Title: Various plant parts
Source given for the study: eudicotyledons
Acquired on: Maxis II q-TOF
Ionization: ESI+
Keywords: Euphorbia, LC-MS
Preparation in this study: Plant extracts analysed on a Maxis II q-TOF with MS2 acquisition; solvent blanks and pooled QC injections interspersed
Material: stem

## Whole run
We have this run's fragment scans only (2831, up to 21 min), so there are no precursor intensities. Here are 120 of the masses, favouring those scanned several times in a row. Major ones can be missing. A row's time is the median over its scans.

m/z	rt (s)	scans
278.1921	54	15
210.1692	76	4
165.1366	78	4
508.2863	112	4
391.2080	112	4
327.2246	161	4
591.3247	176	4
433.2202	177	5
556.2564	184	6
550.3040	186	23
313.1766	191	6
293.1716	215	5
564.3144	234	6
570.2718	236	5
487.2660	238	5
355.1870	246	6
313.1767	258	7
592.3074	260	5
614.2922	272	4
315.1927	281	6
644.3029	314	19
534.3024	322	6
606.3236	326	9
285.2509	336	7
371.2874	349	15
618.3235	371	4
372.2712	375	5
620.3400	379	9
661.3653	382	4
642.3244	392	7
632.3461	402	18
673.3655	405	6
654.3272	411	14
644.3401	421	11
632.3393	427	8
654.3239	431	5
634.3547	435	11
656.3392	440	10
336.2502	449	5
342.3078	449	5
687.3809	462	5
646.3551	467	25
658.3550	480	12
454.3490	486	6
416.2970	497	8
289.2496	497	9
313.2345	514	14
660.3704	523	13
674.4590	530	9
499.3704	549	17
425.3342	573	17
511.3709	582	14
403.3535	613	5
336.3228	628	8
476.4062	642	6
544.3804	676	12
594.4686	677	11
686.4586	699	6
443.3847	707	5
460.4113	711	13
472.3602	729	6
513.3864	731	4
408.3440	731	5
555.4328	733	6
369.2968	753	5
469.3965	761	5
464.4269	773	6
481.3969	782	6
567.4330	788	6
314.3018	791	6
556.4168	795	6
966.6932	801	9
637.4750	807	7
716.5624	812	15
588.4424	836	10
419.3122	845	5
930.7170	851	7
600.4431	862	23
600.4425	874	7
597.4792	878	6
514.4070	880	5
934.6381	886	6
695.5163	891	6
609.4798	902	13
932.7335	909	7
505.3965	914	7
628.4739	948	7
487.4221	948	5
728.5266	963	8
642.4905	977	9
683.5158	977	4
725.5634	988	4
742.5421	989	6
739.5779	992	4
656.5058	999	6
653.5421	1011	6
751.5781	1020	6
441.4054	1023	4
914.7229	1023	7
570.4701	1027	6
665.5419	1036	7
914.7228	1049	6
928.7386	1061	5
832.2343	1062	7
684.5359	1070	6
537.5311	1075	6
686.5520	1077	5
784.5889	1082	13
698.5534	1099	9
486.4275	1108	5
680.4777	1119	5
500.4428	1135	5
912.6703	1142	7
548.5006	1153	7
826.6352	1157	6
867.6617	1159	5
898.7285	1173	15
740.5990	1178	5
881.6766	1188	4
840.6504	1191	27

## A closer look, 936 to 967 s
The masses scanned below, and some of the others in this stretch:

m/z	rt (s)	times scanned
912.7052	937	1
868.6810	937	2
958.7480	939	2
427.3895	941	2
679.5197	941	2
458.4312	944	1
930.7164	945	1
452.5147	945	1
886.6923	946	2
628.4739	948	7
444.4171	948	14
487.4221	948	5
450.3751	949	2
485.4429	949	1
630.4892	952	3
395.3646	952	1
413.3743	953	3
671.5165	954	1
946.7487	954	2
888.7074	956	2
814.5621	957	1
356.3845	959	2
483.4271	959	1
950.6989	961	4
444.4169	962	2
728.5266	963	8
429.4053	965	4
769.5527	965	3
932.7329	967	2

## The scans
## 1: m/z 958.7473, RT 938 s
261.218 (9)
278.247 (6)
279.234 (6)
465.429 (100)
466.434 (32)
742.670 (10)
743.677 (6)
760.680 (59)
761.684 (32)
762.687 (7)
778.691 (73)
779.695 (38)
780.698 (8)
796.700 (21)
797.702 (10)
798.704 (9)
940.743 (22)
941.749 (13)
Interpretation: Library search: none. Formula: undetermined. Neutral losses: H2O to 940.743, C6H10O5 to 796.700.

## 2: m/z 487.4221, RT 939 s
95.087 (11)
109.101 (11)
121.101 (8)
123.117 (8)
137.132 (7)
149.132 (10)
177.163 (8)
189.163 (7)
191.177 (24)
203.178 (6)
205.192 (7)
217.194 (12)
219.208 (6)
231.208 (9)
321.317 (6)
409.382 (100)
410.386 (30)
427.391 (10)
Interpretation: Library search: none. Ranked ion formulas (unconfirmed): C31H55N2O2+, score 0.21. Low-mass fragments fit 109.101 C8H13+.

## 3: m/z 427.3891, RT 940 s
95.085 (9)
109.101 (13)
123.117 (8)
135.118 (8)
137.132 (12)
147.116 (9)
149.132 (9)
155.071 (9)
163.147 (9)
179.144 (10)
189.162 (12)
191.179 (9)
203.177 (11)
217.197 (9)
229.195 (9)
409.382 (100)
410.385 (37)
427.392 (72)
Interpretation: C30H51O+; most likely C30H50O as [M+H]+. No structure assigned. (p = 0.86). Class: Prenol lipids.
Fragment ions:
95.085: C7H11+
109.101: C8H13+
123.117: C9H15+
135.118: C10H15+
137.132: C10H17+
147.116: C11H15+
149.132: C11H17+
163.147: C12H19+
179.144: C12H19O+
189.162: C14H21+
191.179: C14H23+
203.177: C15H23+
217.197: C16H25+
229.195: C17H25+ (C13H26O lost)
409.382: C30H49+ (H2O lost)
427.392: C30H51O+ (precursor)

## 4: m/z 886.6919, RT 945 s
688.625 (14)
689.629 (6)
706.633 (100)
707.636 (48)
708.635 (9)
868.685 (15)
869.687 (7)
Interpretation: Likely the lipid HexCer 44:2;O5 (C50H95NO11, [M+H]+). A better scan would help confirm this. (p = 0.74).
Fragment ions:
688.625: C44H82NO4+ (C6H14O7 lost)
706.633: C44H84NO5+ (C6H12O6 lost)
868.685: C50H94NO10+ (H2O lost)

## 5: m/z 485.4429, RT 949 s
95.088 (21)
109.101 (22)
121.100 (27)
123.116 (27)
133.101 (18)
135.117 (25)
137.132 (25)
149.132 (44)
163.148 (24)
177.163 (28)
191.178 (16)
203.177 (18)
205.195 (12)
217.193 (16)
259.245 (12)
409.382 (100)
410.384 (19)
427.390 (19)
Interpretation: Ion formula probably C32H57N2O+. This ion alone may not settle the call. (p = 0.78).
Fragment ions:
109.101: C8H13+
121.100: C9H13+
123.116: C9H15+
133.101: C10H13+
135.117: C10H15+
137.132: C10H17+
149.132: C11H17+
163.148: C12H19+
177.163: C13H21+
191.178: C14H23+
203.177: C15H23+
205.195: C15H25+
217.193: C16H25+
409.382: C30H49+ (C2H8N2O lost)
427.390: C30H51O+ (C2H6N2 lost)

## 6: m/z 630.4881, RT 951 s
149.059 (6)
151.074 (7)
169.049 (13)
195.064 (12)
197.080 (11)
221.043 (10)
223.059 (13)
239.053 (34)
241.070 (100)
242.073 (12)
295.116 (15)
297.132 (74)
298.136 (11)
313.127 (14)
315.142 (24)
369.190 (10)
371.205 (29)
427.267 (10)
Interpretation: Ion formula probably C35H68NO8+. (p = 0.56).
Fragment ions:
149.059: C9H9O2+
151.074: C9H11O2+
169.049: C8H9O4+
195.064: C10H11O4+
197.080: C10H13O4+
221.043: C11H9O5+
223.059: C11H11O5+
239.053: C11H11O6+
241.070: C11H13O6+
295.116: C15H19O6+
297.132: C15H21O6+
313.127: C15H21O7+
315.142: C15H23O7+

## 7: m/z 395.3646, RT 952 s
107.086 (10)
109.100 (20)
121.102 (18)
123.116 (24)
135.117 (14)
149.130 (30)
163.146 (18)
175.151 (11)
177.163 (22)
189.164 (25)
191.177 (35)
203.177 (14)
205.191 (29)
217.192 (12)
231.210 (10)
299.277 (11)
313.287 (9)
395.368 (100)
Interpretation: Ion formula probably C29H47+. May be an in-source fragment. (p = 0.84).
Fragment ions:
107.086: C8H11+
109.100: C8H13+
121.102: C9H13+
123.116: C9H15+
135.117: C10H15+
149.130: C11H17+
177.163: C13H21+
189.164: C14H21+
191.177: C14H23+
203.177: C15H23+ (C14H24 lost)
217.192: C16H25+ (C13H22 lost)
231.210: C17H27+ (C12H20 lost)
313.287: C23H37+ (C6H10 lost)
395.368: C29H47+ (precursor)

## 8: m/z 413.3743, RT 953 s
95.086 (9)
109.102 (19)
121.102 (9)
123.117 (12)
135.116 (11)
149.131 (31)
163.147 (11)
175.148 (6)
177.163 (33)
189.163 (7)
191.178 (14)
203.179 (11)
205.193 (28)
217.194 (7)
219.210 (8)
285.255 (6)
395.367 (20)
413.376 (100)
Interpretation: C29H49O+; most likely C29H48O as [M+H]+. No structure assigned. (p = 0.90).
Fragment ions:
95.086: C7H11+
109.102: C8H13+
121.102: C9H13+
123.117: C9H15+
135.116: C10H15+
149.131: C11H17+
163.147: C12H19+
175.148: C13H19+
177.163: C13H21+
189.163: C14H21+
191.178: C14H23+
203.179: C15H23+
205.193: C15H25+
217.194: C16H25+ (C13H24O lost)
219.210: C16H27+ (C13H22O lost)
285.255: C21H33+ (C8H16O lost)
395.367: C29H47+ (H2O lost)
413.376: C29H49O+ (precursor)

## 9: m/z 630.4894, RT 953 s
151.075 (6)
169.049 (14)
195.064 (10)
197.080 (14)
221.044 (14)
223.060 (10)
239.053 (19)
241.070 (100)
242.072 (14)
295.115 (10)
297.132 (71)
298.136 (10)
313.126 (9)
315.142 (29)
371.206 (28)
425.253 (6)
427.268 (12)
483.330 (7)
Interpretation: Ion formula probably C35H68NO8+. (p = 0.56).
Fragment ions:
151.075: C9H11O2+
169.049: C8H9O4+
195.064: C10H11O4+
197.080: C10H13O4+
221.044: C11H9O5+
223.060: C11H11O5+
239.053: C11H11O6+
241.070: C11H13O6+
295.115: C15H19O6+
297.132: C15H21O6+
313.126: C15H21O7+
315.142: C15H23O7+

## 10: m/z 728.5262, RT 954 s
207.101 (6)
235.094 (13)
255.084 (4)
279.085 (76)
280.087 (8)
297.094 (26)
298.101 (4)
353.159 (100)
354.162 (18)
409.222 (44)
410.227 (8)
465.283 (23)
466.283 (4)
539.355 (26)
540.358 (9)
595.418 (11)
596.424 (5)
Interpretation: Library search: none. Ranked ion formulas (unconfirmed): C40H75NO8P+, score 0.23.

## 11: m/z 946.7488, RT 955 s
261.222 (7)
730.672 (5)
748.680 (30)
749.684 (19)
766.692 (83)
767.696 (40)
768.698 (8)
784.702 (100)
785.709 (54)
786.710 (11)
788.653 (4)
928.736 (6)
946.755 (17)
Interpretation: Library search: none. Formula: undetermined. Neutral losses: C6H10O5 to 784.702, C6H12O6 to 766.692.

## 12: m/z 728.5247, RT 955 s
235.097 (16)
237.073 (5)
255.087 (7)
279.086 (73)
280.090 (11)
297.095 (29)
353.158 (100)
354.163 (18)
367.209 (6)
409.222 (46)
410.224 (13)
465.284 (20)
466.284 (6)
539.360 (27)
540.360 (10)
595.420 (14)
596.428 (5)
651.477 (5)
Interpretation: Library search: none. Ranked ion formulas (unconfirmed): C40H75NO8P+, score 0.41.

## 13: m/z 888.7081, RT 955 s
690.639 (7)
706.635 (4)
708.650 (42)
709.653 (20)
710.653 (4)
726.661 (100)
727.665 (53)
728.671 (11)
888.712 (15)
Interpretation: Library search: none. Formula: undetermined. Neutral losses: C6H10O5 to 726.661, C6H12O6 to 708.650.

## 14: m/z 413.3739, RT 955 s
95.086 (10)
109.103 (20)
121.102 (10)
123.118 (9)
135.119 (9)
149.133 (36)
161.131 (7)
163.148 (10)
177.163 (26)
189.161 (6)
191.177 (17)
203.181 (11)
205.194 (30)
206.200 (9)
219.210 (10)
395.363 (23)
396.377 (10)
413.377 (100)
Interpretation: C29H49O+; most likely C29H48O as [M+H]+. No structure assigned. (p = 0.88).
Fragment ions:
95.086: C7H11+
109.103: C8H13+
121.102: C9H13+
123.118: C9H15+
149.133: C11H17+
161.131: C12H17+
163.148: C12H19+
177.163: C13H21+
191.177: C14H23+
203.181: C15H23+
205.194: C15H25+
219.210: C16H27+ (C13H22O lost)
395.363: C29H47+ (H2O lost)
413.377: C29H49O+ (precursor)

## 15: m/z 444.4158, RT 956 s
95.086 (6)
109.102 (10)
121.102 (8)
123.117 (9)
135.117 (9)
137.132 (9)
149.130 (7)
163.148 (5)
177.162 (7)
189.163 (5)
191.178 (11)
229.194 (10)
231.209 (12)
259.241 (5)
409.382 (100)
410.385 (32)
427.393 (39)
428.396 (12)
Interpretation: C30H54NO+; most likely C30H50O as [M+NH4]+. No structure assigned. (p = 0.87). Class: Prenol lipids.
Fragment ions:
95.086: C7H11+
109.102: C8H13+
121.102: C9H13+
123.117: C9H15+
135.117: C10H15+
137.132: C10H17+
163.148: C12H19+
177.162: C13H21+
189.163: C14H21+
191.178: C14H23+
229.194: C17H25+
231.209: C17H27+
259.241: C19H31+ (C11H23NO lost)
409.382: C30H49+ (H2O + NH3 lost)
427.393: C30H51O+ (NH3 lost)

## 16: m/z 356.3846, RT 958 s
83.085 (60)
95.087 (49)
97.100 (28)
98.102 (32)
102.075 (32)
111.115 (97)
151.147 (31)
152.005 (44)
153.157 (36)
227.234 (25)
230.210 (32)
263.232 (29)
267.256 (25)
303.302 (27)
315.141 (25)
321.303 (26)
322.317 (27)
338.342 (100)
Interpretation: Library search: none. Formula: undetermined. Low-mass fragments fit 111.115 C8H15+, 97.100 C7H13+, 95.087 C7H11+, 83.085 C6H11+.

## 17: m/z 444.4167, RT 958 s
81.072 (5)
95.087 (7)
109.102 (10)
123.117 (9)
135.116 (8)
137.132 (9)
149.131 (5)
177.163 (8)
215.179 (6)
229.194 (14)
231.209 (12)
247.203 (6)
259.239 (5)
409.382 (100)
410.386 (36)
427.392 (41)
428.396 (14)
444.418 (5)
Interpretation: C30H54NO+; most likely C30H50O as [M+NH4]+. No structure assigned. (p = 0.87). Class: Prenol lipids.
Fragment ions:
95.087: C7H11+
109.102: C8H13+
123.117: C9H15+
135.116: C10H15+
137.132: C10H17+
149.131: C11H17+
177.163: C13H21+
215.179: C16H23+
229.194: C17H25+
231.209: C17H27+
247.203: C17H27O+ (C13H27N lost)
259.239: C19H31+ (C11H23NO lost)
409.382: C30H49+ (H2O + NH3 lost)
427.392: C30H51O+ (NH3 lost)
444.418: C30H54NO+ (precursor)

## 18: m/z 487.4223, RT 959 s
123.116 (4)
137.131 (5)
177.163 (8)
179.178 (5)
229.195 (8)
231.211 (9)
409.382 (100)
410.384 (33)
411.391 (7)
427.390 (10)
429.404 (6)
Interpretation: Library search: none. Ranked ion formulas (unconfirmed): C31H55N2O2+, score 0.28.

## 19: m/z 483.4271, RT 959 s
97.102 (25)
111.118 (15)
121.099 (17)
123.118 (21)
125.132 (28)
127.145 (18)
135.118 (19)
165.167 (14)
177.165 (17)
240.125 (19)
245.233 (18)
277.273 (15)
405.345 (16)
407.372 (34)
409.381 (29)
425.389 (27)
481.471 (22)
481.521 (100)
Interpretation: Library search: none. Formula: undetermined. Low-mass fragments fit 135.118 C10H15+, 125.132 C9H17+, 123.118 C9H15+, 111.118 C8H15+, 97.102 C7H13+.

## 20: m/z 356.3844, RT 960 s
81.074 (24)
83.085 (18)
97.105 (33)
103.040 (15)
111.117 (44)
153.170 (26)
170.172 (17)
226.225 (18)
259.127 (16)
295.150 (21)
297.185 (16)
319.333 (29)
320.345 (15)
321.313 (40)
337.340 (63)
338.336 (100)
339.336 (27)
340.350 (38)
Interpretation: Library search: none. Formula: undetermined. Low-mass fragments fit 111.117 C8H15+, 83.085 C6H11+.

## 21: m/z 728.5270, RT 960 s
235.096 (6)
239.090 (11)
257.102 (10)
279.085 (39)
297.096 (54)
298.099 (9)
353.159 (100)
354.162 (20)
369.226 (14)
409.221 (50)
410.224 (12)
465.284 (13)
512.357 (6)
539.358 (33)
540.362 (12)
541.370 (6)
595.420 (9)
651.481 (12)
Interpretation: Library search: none. Ranked ion formulas (unconfirmed): C40H75NO8P+, score 0.10.

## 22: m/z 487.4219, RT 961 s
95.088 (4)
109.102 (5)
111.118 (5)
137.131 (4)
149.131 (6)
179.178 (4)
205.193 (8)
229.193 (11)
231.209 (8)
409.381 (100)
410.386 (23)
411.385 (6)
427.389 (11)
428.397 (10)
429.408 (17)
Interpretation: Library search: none. Ranked ion formulas (unconfirmed): C31H55N2O2+, score 0.14. Low-mass fragments fit 109.102 C8H13+.

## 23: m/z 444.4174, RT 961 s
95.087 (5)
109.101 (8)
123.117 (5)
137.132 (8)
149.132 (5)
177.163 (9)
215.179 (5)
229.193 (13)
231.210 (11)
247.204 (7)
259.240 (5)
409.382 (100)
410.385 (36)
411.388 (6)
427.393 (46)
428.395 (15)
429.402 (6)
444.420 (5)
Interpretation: C30H54NO+; most likely C30H50O as [M+NH4]+. No structure assigned. (p = 0.86). Class: Prenol lipids.
Fragment ions:
95.087: C7H11+
109.101: C8H13+
123.117: C9H15+
137.132: C10H17+
149.132: C11H17+
177.163: C13H21+
215.179: C16H23+
229.193: C17H25+
231.210: C17H27+
247.204: C17H27O+ (C13H27N lost)
259.240: C19H31+ (C11H23NO lost)
409.382: C30H49+ (H2O + NH3 lost)
427.393: C30H51O+ (NH3 lost)
444.420: C30H54NO+ (precursor)

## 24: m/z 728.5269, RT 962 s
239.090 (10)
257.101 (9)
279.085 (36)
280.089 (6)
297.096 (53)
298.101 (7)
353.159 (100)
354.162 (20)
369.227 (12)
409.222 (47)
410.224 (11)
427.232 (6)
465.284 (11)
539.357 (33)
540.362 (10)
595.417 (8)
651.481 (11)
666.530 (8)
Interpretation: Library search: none. Ranked ion formulas (unconfirmed): C40H75NO8P+, score 0.12.

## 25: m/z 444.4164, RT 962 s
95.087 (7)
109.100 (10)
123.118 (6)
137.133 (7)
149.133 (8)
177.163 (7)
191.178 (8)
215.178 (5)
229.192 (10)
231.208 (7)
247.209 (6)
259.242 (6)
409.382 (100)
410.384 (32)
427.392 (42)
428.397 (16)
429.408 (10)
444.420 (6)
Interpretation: C30H54NO+; most likely C30H50O as [M+NH4]+. No structure assigned. (p = 0.85). Class: Prenol lipids.
Fragment ions:
95.087: C7H11+
109.100: C8H13+
123.118: C9H15+
137.133: C10H17+
149.133: C11H17+
177.163: C13H21+
191.178: C14H23+
215.178: C16H23+
229.192: C17H25+
231.208: C17H27+
259.242: C19H31+ (C11H23NO lost)
409.382: C30H49+ (H2O + NH3 lost)
427.392: C30H51O+ (NH3 lost)
444.420: C30H54NO+ (precursor)

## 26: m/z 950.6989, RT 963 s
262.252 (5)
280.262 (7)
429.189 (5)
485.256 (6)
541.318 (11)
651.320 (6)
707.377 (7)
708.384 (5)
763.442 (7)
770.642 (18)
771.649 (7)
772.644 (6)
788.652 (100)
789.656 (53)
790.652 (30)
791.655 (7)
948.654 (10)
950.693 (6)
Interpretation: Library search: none. Formula: undetermined. Neutral losses: C6H10O5 to 788.652, C6H12O6 to 770.642.

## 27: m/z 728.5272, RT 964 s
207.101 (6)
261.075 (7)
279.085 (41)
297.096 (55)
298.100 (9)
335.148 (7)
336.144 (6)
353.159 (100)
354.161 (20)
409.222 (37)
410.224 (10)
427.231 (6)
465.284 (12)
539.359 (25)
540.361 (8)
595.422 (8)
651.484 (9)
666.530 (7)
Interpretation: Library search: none. Ranked ion formulas (unconfirmed): C40H75NO8P+, score 0.13.

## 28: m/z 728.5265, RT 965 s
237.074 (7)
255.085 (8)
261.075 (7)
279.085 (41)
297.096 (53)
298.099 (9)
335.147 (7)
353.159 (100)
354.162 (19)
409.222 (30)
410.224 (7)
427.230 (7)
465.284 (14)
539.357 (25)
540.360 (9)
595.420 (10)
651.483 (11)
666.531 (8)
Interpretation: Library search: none. Ranked ion formulas (unconfirmed): C40H75NO8P+, score 0.13.

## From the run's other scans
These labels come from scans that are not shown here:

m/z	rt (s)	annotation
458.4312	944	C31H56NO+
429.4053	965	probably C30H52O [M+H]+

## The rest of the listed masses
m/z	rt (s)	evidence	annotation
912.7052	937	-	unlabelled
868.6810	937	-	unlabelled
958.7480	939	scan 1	unlabelled
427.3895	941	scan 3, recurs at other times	probably C30H50O [M+H]+ (perhaps background, or a peak's tail)
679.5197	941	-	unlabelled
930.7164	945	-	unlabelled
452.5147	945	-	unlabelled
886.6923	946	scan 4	likely HexCer 44:2;O5, C50H95NO11 [M+H]+
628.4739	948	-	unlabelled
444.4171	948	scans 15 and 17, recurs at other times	probably C30H50O [M+NH4]+ (perhaps background, or a peak's tail)
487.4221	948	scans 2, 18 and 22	unlabelled
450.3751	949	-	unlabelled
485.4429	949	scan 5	tentatively C32H57N2O+
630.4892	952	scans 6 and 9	tentatively C35H68NO8+
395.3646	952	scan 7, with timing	probably [M+H-H2O]+ of the molecule that gives 413.3743 (C29H48O)
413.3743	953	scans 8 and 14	probably C29H48O [M+H]+
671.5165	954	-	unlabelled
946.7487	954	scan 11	unlabelled
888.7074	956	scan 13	unlabelled
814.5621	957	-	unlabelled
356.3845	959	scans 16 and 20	unlabelled
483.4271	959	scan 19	unlabelled
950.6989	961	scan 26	unlabelled
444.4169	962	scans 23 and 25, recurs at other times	probably C30H50O [M+NH4]+ (perhaps background, or a peak's tail)
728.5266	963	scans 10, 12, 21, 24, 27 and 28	unlabelled
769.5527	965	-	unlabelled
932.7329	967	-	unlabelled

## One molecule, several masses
- At 953 s, 2 masses probably come from one molecule, C29H48O: 413.3743 [M+H]+ and 395.3646 [M+H-H2O]+.